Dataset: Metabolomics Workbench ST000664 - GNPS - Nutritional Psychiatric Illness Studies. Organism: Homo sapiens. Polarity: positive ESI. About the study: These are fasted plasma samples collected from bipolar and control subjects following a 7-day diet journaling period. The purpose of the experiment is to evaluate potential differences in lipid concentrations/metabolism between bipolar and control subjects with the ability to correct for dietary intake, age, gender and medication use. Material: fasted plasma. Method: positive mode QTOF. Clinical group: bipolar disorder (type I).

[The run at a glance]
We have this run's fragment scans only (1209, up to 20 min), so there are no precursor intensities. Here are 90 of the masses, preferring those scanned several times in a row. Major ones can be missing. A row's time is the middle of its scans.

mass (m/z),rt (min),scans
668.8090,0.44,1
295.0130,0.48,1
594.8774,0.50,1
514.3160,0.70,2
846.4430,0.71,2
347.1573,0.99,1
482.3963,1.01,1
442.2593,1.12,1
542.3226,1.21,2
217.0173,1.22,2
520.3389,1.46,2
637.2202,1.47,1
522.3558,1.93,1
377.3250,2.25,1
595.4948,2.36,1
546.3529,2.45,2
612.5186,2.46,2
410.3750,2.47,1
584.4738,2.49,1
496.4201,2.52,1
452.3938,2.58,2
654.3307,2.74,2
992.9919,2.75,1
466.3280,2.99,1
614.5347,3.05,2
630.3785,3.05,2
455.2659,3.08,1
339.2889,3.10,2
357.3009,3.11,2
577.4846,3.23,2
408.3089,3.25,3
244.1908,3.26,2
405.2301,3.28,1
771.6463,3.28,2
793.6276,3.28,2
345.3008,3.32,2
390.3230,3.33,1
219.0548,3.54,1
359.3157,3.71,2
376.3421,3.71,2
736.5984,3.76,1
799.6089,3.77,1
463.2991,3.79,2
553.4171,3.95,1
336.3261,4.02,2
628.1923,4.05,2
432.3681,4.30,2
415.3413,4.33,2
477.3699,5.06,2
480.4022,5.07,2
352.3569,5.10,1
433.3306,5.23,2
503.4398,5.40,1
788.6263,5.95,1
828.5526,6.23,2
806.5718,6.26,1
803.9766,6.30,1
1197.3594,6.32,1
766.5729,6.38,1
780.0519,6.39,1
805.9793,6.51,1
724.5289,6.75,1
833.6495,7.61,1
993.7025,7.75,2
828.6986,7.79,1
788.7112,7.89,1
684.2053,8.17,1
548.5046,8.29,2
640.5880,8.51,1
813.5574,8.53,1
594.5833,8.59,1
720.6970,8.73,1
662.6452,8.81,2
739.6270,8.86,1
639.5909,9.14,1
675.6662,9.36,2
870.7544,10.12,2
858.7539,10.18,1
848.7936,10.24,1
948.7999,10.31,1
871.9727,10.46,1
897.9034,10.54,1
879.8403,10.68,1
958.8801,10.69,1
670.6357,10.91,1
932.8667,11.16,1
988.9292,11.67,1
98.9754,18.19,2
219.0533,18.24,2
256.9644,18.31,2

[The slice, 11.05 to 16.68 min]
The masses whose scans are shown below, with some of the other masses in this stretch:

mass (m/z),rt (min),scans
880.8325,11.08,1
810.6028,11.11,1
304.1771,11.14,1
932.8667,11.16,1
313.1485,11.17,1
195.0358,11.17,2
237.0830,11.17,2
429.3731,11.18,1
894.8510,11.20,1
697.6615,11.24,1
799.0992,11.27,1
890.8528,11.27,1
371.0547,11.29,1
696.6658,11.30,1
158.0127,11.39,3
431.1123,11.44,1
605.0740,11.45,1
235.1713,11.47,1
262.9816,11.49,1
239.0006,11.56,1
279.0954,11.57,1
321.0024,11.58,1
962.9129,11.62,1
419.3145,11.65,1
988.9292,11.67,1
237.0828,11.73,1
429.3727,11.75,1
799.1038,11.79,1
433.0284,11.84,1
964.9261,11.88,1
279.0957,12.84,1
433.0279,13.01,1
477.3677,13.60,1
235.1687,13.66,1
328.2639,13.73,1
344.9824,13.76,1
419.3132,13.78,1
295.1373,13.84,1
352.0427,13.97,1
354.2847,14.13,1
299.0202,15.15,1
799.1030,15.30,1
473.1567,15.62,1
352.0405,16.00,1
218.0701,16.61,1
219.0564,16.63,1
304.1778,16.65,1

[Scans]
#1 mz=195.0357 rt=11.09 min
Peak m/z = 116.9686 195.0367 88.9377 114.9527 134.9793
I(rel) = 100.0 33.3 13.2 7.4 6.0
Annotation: Reads as inorganic or metal-containing ion.

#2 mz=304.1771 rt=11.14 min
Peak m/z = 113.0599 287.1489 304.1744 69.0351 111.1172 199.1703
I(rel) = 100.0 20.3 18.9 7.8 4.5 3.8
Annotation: Likely C=C(C)C(=O)OCCOCCOCCOC(=O)C(=C)C (C14H22O6, [M+NH4]+). Class: Carboxylic acids and derivatives.
Fragment ions:
  m/z 111.1172 C8H15+
  m/z 113.0599 C6H9O2+
  m/z 287.1489 C14H23O6+ (loss of NH3)
  m/z 304.1744 C14H26NO6+ precursor
Structure candidates for C14H22O6 [M+NH4]+, most likely first:
  C=C(C)C(=O)OCCOCCOCCOC(=O)C(=C)C 0.79
  other 0.21

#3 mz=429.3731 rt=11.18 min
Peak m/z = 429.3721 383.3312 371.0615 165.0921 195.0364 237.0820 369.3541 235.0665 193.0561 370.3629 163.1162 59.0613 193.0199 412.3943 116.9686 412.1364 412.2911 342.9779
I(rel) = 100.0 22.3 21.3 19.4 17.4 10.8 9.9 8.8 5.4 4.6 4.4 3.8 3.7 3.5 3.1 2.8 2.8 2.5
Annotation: The ion is C29H49O2+. This scan alone may not settle the call.

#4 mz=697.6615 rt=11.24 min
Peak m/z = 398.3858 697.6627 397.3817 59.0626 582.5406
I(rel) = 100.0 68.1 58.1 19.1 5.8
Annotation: Ranked ion formulas (unconfirmed): C46H85N2O2+, score 0.31.

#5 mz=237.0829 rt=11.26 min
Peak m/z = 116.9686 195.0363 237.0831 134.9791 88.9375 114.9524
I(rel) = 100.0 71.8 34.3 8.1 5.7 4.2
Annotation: Reads as inorganic or metal-containing ion.

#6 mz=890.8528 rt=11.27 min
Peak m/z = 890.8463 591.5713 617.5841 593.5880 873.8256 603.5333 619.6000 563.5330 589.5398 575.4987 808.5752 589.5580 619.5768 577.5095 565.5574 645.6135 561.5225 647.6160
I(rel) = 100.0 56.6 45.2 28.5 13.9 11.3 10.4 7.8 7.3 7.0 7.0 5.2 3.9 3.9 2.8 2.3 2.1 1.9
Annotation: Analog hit: TG 56:2 | [M+NH4]+ | delta -42.0106 | -C2H2O. So [M+NH4]+ of C57H108O5. Treat the relationship as a lead only.
Fragment ions:
  m/z 561.5225 C37H69O3+
  m/z 565.5574 C37H73O3+
  m/z 589.5580 C39H73O3+
  m/z 591.5713 C39H75O3+
  m/z 593.5880 C39H77O3+
  m/z 617.5841 C41H77O3+
  m/z 619.6000 C41H79O3+
  m/z 890.8463 C57H112NO5+ precursor

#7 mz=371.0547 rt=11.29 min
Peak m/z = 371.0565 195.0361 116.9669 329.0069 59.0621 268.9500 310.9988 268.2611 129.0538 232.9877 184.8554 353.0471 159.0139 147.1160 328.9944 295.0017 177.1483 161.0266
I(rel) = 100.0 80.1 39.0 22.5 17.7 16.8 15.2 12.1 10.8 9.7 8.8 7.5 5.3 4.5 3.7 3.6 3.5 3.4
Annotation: Reads as metal adduct ion.

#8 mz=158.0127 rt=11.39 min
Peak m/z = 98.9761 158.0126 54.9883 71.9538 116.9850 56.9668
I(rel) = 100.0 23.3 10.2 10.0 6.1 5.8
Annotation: Reads as inorganic or metal-containing ion.

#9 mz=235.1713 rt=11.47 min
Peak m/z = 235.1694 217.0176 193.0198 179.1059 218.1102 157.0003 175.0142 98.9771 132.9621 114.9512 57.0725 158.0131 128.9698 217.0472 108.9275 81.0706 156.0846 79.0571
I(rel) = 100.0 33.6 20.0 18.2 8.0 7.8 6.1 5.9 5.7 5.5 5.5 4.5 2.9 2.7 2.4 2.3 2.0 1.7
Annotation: C15H23O2+; most likely C15H22O2 as [M+H]+. No structure assigned.

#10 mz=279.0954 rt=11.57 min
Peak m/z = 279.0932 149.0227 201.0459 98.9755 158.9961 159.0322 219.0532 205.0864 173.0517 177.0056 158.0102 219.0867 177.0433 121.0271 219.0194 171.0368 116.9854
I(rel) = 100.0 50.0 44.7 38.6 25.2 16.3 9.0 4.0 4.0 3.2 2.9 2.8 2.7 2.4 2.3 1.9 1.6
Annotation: The ion is C18H16OP+.

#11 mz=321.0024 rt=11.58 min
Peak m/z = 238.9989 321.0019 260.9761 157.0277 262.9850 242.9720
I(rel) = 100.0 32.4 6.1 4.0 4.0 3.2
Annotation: Ranked ion formulas (unconfirmed): C9H9N2O9S+, score 0.19.

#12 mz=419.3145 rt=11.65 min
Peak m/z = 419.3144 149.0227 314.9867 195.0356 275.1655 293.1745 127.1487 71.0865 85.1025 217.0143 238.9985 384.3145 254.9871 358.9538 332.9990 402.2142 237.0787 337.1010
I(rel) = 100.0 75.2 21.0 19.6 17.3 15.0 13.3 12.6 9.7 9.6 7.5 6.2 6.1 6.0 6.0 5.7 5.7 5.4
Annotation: Tentatively Diisononyl phthalate, CC(C)CCCCCCOC(=O)c1ccccc1C(=O)OCCCCCCC(C)C or a related isomer (C26H42O4, [M+H]+). Class: Benzene and substituted derivatives.
Fragment ions:
  m/z 71.0865 C5H11+
  m/z 85.1025 C6H13+
  m/z 127.1487 C9H19+
  m/z 149.0227 C8H5O3+
  m/z 275.1655 C17H23O3+
  m/z 293.1745 C17H25O4+
  m/z 419.3144 C26H43O4+ precursor

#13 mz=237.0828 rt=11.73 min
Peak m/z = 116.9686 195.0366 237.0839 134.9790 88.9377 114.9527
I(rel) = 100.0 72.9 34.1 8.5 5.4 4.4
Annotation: Reads as inorganic or metal-containing ion.

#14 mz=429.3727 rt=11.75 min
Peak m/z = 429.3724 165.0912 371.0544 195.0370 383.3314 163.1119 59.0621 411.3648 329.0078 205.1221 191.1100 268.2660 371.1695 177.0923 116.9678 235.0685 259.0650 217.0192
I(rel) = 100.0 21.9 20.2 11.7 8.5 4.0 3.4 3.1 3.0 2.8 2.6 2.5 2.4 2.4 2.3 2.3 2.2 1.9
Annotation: Tentative composition C29H49O2+. The call may need more than this one scan.

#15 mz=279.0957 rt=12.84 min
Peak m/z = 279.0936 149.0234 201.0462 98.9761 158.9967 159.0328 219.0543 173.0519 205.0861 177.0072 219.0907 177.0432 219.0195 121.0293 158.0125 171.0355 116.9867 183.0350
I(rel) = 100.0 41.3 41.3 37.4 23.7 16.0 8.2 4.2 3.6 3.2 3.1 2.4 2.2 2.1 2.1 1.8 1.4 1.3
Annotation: The ion is C18H16OP+.

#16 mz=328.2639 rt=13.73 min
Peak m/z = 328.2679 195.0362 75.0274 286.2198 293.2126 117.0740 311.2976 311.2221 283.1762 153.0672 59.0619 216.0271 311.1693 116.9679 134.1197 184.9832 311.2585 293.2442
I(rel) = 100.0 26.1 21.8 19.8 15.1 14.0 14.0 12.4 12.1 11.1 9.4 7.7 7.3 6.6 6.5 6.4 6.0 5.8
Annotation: No annotation.

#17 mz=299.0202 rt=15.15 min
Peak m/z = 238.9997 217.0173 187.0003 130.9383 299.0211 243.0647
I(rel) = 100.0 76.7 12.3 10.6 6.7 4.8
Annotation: Ranked ion formulas (unconfirmed): C10H12NaO7S+, score 0.27. Losses from the precursor: C2H4O2 to 238.9997.

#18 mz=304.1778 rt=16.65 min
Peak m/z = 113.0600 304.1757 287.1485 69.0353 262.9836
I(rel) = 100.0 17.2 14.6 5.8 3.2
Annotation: Likely C=C(C)C(=O)OCCOCCOCCOC(=O)C(=C)C (C14H22O6, [M+NH4]+). Class: Carboxylic acids and derivatives.
Fragment ions:
  m/z 113.0600 C6H9O2+
  m/z 287.1485 C14H23O6+ (loss of NH3)
  m/z 304.1757 C14H26NO6+ precursor
Structure candidates for C14H22O6 [M+NH4]+, most likely first:
  C=C(C)C(=O)OCCOCCOCCOC(=O)C(=C)C 0.79
  other 0.21

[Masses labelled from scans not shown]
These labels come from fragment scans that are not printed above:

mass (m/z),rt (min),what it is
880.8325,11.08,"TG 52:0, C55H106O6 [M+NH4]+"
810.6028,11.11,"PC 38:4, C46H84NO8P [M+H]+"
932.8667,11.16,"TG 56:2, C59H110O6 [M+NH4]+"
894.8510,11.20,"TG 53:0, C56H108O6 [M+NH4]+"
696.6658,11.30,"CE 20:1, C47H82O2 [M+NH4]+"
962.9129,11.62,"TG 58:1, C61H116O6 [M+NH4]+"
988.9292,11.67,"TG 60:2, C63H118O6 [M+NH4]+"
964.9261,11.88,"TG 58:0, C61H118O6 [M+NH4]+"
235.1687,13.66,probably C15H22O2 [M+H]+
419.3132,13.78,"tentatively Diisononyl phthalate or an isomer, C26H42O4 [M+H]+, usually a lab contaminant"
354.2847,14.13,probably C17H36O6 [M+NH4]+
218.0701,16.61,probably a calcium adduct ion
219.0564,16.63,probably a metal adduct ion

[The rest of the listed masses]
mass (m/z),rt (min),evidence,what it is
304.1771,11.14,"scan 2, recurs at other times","likely C=C(C)C(=O)OCCOCCOCCOC(=O)C(=C)C, C14H22O6 [M+NH4]+, usually a lab contaminant (perhaps background, or a peak's tail)"
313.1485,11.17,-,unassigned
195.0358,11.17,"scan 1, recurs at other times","probably an inorganic or metal-containing ion (perhaps background, or a peak's tail)"
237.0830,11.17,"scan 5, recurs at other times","probably an inorganic or metal-containing ion (perhaps background, or a peak's tail)"
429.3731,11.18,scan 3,probably C29H49O2+
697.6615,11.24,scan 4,unassigned
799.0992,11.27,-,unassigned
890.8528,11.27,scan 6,probably C57H108O5 [M+NH4]+
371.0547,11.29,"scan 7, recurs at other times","probably a metal adduct ion (perhaps background, or a peak's tail)"
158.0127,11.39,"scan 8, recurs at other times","probably an inorganic or metal-containing ion (perhaps background, or a peak's tail)"
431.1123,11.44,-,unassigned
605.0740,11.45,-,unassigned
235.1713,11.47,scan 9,probably C15H22O2 [M+H]+
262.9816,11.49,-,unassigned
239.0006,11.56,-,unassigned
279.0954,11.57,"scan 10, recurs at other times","probably C18H16OP+ (perhaps background, or a peak's tail)"
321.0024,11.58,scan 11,unassigned
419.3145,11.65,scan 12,"tentatively Diisononyl phthalate or an isomer, C26H42O4 [M+H]+, usually a lab contaminant"
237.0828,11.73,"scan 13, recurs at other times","probably an inorganic or metal-containing ion (perhaps background, or a peak's tail)"
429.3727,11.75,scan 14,tentatively C29H49O2+
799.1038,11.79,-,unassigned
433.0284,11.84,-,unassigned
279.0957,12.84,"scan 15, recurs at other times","probably C18H16OP+ (perhaps background, or a peak's tail)"
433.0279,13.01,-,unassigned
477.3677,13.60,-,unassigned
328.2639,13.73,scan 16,unassigned
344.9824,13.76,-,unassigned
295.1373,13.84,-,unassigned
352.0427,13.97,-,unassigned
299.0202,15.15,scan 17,unassigned
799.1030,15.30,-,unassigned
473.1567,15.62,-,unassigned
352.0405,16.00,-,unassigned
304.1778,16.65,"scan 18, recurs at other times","likely C=C(C)C(=O)OCCOCCOCCOC(=O)C(=C)C, C14H22O6 [M+NH4]+, usually a lab contaminant (perhaps background, or a peak's tail)"